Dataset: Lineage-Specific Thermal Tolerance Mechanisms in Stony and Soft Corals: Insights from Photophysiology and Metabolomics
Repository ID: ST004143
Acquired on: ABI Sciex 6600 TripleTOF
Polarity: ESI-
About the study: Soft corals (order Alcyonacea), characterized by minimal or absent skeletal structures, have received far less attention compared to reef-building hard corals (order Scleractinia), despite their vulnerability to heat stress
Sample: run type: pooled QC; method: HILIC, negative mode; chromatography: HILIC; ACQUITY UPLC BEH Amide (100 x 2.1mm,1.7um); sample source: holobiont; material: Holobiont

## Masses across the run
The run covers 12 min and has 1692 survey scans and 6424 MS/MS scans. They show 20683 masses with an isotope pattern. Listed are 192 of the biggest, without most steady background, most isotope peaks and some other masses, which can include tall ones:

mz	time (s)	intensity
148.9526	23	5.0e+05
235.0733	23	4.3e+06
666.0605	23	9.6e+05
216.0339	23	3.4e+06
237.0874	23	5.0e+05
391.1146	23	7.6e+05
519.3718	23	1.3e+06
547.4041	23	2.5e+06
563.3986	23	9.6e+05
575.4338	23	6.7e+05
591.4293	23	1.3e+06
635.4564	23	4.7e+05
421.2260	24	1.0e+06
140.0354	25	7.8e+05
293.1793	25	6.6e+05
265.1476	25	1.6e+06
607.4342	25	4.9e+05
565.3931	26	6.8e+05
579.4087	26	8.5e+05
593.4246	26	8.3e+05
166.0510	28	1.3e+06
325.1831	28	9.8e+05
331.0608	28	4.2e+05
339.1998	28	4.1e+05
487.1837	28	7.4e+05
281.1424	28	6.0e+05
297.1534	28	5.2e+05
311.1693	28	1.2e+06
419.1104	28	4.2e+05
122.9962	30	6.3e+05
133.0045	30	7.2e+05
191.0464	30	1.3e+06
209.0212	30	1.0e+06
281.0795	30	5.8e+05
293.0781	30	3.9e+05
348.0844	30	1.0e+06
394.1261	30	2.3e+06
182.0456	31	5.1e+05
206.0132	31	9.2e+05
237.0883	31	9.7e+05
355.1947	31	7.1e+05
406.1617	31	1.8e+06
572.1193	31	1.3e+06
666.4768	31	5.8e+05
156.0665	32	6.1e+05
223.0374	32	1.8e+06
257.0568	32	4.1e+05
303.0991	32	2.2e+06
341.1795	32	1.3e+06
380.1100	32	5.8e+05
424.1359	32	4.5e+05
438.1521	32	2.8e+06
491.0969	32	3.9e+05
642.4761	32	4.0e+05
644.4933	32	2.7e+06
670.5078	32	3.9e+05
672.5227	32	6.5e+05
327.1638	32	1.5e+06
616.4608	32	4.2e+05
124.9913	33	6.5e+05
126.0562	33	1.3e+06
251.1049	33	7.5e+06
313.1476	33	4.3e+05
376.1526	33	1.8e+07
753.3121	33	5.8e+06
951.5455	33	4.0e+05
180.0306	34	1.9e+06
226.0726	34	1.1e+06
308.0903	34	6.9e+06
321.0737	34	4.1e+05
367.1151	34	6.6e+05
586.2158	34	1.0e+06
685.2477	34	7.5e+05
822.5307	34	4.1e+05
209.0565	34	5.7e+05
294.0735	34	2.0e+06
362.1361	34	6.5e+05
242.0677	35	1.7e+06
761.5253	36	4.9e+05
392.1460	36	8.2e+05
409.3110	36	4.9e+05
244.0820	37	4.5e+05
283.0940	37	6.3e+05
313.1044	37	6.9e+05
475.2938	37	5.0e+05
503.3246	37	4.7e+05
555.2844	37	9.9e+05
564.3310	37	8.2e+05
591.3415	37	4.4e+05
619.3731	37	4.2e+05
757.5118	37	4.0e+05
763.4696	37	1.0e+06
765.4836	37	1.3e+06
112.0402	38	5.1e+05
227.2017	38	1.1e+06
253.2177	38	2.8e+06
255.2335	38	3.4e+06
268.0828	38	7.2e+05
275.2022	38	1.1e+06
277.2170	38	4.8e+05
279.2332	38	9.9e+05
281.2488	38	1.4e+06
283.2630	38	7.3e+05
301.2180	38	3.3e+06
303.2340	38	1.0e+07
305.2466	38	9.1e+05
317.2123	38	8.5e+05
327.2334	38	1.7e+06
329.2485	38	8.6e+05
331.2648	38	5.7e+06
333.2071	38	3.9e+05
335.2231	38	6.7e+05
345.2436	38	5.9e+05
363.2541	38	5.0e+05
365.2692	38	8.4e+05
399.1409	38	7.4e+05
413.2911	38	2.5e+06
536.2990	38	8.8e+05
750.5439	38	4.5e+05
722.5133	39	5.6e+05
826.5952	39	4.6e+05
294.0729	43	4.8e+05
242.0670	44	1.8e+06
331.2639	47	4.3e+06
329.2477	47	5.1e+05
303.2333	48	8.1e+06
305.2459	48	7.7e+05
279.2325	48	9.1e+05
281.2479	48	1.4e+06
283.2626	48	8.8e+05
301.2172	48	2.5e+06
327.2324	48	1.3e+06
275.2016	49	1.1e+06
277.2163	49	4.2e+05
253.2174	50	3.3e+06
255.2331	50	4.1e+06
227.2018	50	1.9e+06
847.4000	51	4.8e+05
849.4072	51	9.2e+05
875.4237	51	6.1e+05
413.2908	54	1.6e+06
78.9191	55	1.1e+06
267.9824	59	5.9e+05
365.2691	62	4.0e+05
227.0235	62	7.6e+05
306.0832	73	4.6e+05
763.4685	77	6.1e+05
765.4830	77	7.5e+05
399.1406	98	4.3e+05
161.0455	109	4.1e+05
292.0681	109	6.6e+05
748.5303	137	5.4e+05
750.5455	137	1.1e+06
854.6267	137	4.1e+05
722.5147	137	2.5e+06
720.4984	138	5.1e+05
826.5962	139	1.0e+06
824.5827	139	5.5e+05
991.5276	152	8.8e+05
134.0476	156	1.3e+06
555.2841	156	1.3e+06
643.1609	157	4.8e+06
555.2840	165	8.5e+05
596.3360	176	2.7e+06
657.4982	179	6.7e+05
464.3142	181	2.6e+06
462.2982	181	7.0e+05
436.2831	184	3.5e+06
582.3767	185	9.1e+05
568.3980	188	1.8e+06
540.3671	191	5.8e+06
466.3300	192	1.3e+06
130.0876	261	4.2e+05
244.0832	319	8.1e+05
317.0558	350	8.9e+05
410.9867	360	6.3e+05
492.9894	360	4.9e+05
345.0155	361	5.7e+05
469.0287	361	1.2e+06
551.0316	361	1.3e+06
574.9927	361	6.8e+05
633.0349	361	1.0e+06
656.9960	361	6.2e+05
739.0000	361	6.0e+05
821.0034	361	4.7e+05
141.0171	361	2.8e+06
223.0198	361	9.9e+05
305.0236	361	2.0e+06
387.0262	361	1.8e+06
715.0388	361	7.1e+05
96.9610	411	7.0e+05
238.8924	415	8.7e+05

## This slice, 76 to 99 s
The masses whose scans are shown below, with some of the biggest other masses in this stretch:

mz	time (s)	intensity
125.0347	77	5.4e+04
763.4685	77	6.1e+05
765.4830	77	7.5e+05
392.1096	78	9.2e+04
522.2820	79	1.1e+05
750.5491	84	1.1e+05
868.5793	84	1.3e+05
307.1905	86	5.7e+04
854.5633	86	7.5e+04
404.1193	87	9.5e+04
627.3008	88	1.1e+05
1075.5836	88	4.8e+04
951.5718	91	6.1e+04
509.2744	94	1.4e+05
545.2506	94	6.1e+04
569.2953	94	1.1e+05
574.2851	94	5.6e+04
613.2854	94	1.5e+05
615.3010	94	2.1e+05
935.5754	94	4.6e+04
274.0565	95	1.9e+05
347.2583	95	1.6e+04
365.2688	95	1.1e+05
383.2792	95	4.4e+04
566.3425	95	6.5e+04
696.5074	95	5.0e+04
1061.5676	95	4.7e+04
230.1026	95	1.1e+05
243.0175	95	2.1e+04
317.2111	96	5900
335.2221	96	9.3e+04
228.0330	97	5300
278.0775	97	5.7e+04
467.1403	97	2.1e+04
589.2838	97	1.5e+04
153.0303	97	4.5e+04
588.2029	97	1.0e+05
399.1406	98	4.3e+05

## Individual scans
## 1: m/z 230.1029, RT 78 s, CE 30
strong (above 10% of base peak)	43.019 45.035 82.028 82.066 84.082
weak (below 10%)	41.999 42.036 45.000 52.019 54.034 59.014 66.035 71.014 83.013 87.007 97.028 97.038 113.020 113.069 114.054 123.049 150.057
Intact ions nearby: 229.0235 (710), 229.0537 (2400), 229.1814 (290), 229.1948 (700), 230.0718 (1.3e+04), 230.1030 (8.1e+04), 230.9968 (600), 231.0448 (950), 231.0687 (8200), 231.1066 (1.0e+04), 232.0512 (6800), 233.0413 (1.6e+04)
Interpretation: Ion C10H16NO5-, likely [M-H]- of C10H17NO5; structure open.
Fragment ions: 41.999 CNO- | 43.019 C2H3O- | 45.035 C2H5O- | 54.034 C3H4N- | 59.014 C2H3O2- | 66.035 C4H4N- | 71.014 C3H3O2- | 82.028 C4H4NO- | 82.066 C5H8N- | 84.082 C5H10N- | 150.057 C8H8NO2-
Ranked candidates for C10H17NO5 [M-H]-: 19% CCOC(=O)C(=O)NC(CC(C)C)C(=O)O (in silico) | 81% other

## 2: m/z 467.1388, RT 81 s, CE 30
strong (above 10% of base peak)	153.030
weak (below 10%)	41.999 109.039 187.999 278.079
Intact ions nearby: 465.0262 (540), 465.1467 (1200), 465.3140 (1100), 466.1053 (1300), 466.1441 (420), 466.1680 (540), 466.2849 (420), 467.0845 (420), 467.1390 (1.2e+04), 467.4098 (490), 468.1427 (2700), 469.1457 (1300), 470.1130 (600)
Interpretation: Ranked ion formulas (unconfirmed): C23H23N4O5S-, score 0.14.

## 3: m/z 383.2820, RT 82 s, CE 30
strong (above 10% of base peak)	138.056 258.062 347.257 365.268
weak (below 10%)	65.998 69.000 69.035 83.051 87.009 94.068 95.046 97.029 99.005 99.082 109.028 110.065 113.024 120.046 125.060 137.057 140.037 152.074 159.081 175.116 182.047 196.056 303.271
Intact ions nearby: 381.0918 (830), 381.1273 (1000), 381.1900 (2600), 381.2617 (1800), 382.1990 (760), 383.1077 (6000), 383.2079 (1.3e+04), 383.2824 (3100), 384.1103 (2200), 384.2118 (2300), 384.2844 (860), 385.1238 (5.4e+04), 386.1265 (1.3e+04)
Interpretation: Ion C22H39O5-, likely [M-H]- of C22H40O5; structure open. The spectrum may be mixed.
Fragment ions: 113.024 C5H5O3- | 303.271 C21H35O- (CH4O4 lost) | 347.257 C22H35O3- (2 H2O lost) | 365.268 C22H37O4- (H2O lost)
Ranked candidates for C22H40O5 [M-H]-: 7% CCCCC(C)(O)CC=CC1C(O)CC(=O)C1CCCCCCC(O)CO | 4% CCCCC(C)CC(O)CCC1C(O)CC(=O)C1CCCCCCC(=O)O (in silico) | 89% other

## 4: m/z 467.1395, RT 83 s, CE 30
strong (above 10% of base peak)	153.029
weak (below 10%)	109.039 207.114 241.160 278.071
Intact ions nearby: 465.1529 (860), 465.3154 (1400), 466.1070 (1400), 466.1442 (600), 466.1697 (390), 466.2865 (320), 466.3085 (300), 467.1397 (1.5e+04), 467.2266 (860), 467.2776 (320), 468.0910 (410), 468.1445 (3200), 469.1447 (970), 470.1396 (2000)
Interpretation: Ranked ion formulas (unconfirmed): C23H23N4O5S-, score 0.25.

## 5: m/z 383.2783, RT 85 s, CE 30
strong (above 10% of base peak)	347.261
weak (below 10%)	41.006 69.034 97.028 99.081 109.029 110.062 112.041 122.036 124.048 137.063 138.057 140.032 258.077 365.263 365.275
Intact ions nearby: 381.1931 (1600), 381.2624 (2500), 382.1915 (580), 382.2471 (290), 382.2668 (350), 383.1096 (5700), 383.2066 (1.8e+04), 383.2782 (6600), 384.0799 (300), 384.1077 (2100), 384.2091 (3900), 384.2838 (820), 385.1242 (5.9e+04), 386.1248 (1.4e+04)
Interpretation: Ion C22H39O5-, likely [M-H]- of C22H40O5; structure open. A better scan would help confirm this. The spectrum may be mixed.
Fragment ions: 347.261 C22H35O3- (2 H2O lost)
Ranked candidates for C22H40O5 [M-H]-: 8% CCCCC(C)(O)CC=CC1C(O)CC(=O)C1CCCCCCC(O)CO | 3% CCCCC(C)CC(O)CCC1C(O)CC(=O)C1CCCCCCC(=O)O (in silico) | 89% other

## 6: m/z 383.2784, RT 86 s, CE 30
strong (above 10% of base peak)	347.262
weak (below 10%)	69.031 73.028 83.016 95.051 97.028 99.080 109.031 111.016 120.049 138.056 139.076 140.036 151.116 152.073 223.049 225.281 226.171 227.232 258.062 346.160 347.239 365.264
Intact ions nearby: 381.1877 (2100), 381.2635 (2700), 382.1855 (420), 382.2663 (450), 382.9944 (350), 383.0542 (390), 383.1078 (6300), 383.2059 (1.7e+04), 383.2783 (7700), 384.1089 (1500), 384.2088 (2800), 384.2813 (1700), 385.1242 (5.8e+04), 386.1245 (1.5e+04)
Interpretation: Ion formula C22H39O5-; adduct and structure open. A better scan would help confirm this. The spectrum may be mixed.

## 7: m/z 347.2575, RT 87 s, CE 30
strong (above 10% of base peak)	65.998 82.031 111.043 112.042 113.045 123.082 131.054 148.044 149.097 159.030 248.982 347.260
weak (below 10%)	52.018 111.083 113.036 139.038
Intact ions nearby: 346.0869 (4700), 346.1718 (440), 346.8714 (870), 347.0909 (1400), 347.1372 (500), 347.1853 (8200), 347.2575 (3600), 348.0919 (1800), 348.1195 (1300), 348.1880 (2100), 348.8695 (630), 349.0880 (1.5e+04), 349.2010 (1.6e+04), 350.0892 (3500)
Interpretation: Tentative composition C22H35O3-. A better scan would help confirm this. Some main peaks are unassigned, so the spectrum may be mixed. The spectrum may be mixed.

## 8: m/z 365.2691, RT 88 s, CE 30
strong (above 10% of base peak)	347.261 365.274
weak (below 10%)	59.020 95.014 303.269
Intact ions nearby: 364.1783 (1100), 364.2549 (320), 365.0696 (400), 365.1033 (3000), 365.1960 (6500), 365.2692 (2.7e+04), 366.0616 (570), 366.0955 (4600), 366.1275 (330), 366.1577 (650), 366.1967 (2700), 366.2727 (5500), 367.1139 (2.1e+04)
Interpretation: Comes out with scan 3, and the two masses fit one molecule, C22H40O5, as [M-H]- there and [M-H-H2O]- here. The ion is then C22H37O4-.
Fragment ions: 347.261 C22H35O3- (H2O lost)

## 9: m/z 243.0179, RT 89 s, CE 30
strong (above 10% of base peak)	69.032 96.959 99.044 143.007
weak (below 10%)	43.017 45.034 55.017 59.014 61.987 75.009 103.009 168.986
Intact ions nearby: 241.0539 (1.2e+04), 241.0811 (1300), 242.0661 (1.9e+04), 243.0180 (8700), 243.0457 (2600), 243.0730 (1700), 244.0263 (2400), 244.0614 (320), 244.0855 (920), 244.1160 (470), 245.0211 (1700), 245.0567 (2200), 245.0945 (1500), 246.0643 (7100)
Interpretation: Ion C6H11O8S-, likely [M-H]- of C6H12O8S; structure open. A better scan would help confirm this.
Fragment ions: 43.017 C2H3O- | 45.034 C2H5O- | 59.014 C2H3O2- | 75.009 C2H3O3- | 96.959 HO4S- | 99.044 C5H7O2-
Ranked candidates for C6H12O8S [M-H]-: 11% CC1OC(OS(=O)(=O)O)C(O)C(O)C1O | 7% CC1OC(O)C(O)C(OS(=O)(=O)O)C1O | 5% [(2S)-3,4,5-trihydroxyoxan-2-yl]methyl hydrogen sulfate, O=S(=O)(O)OCC1OCC(O)C(O)C1O | 4% CC(OS(=O)(=O)O)C(O)C(O)C(O)C=O | 73% other

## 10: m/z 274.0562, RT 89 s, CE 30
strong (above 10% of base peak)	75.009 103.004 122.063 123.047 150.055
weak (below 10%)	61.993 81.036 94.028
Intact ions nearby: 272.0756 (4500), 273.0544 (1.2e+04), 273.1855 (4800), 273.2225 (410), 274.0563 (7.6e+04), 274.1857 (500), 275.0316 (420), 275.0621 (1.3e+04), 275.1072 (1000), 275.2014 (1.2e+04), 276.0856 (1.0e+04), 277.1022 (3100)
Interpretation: By mass alone: 103.004 C3H3O4-, 81.036 C5H5O-, 75.009 C2H3O3-.

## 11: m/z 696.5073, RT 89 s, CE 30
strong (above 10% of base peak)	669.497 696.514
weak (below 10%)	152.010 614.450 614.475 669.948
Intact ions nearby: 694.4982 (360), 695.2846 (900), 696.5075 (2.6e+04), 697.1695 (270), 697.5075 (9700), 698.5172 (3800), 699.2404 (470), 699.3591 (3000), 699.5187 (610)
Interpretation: Ranked ion formulas (unconfirmed): C39H70NO9-, score 0.62. Top candidate: [M-H]- of C39H71NO9. Precursor loses HCN to 669.497.

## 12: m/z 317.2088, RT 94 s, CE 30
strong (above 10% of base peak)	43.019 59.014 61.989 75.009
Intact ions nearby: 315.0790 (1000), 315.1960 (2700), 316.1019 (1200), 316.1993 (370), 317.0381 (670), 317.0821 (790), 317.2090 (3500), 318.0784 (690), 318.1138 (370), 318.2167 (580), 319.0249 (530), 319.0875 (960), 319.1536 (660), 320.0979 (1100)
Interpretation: Tentative composition C15H29N2O5-.
Fragment ions: 43.019 C2H3O- | 59.014 C2H3O2- | 75.009 C2H3O3-

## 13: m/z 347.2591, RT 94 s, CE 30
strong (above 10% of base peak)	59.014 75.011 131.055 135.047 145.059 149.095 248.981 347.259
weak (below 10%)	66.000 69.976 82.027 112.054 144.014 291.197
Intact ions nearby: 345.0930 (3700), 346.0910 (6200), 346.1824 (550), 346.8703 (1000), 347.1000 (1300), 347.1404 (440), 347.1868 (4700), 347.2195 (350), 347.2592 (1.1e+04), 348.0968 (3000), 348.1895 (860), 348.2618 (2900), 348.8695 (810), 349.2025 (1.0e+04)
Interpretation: Tentative composition C22H35O3-. A better scan would help confirm this. Some main peaks are unassigned, so the spectrum may be mixed.

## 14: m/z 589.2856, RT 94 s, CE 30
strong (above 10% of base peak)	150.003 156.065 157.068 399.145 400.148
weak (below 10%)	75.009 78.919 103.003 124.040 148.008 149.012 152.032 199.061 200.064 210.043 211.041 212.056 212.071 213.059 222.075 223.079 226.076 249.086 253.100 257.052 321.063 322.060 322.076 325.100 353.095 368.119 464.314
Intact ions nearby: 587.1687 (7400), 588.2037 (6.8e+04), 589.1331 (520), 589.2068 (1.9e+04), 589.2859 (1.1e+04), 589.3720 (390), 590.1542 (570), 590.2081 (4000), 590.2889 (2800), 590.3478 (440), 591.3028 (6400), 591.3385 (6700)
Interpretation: Tentative composition C24H49N2O10S2-. This ion alone may not settle the call. The spectrum may be mixed.
Fragment ions: 75.009 C2H3O3- | 103.003 C3H3O4- | 148.008 C4H6NO3S- | 156.065 C7H10NO3- | 223.079 C12H15O2S- | 368.119 C14H26NO6S2- | 399.145 C14H27N2O9S- | 400.148 C15H30NO7S2-

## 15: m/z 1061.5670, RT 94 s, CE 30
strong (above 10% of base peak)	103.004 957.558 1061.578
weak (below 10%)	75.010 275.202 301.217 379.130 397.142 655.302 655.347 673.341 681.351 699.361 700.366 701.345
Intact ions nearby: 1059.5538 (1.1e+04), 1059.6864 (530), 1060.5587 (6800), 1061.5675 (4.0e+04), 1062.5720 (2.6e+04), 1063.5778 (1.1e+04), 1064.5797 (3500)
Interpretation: By mass alone: 103.004 C3H3O4-, 75.010 C2H3O3-.

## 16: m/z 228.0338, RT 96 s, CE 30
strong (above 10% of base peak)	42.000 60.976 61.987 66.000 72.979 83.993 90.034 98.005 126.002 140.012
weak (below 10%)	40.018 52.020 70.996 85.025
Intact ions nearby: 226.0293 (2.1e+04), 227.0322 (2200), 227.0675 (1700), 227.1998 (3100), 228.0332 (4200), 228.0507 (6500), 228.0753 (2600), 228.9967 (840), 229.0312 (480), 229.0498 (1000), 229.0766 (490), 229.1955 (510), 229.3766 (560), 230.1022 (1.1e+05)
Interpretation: Ion formula C9H10NO4S-; adduct and structure open.
Fragment ions: 40.018 C2H2N- | 42.000 CNO- | 52.020 C3H2N- | 60.976 CHOS- | 70.996 C3H3S- | 90.034 C6H4N- | 98.005 C4H4NS- | 126.002 C5H4NOS-

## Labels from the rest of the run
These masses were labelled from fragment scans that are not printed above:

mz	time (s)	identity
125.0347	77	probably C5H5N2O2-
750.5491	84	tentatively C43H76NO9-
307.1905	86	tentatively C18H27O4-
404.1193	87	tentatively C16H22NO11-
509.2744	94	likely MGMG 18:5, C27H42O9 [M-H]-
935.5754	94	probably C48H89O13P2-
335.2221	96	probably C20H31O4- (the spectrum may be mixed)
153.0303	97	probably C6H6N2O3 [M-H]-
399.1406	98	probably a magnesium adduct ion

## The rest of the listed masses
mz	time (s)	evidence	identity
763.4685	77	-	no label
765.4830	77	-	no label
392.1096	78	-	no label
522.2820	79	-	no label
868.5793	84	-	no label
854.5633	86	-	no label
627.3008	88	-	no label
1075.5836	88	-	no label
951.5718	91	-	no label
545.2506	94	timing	probably [M+Cl]- of the molecule that gives 509.2744 (likely MGMG 18:5)
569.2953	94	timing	probably [M+CH3COO]- of the molecule that gives 509.2744 (likely MGMG 18:5)
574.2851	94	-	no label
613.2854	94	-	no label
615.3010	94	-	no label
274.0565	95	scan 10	no label
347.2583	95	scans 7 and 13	tentatively C22H35O3- (the spectrum may be mixed)
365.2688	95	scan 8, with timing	probably [M-H-H2O]- of the molecule that gives 383.2792 (C22H40O5)
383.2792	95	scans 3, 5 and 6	probably C22H40O5 [M-H]- (the spectrum may be mixed)
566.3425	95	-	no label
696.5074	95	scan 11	no label
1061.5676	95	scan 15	no label
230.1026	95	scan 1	probably C10H17NO5 [M-H]-
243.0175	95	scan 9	probably C6H12O8S [M-H]-
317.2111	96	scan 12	tentatively C15H29N2O5-
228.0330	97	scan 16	C9H10NO4S-
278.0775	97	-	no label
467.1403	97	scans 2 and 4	no label
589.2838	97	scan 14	tentatively C24H49N2O10S2- (the spectrum may be mixed)
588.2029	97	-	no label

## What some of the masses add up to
- At 94 s, 3 masses probably come from one molecule, likely MGMG 18:5 (C27H42O9): 509.2744 [M-H]-, 569.2953 [M+CH3COO]- and 545.2506 [M+Cl]-.
- At 95 s, 2 masses probably come from one molecule, C22H40O5: 383.2792 [M-H]- and 365.2688 [M-H-H2O]-.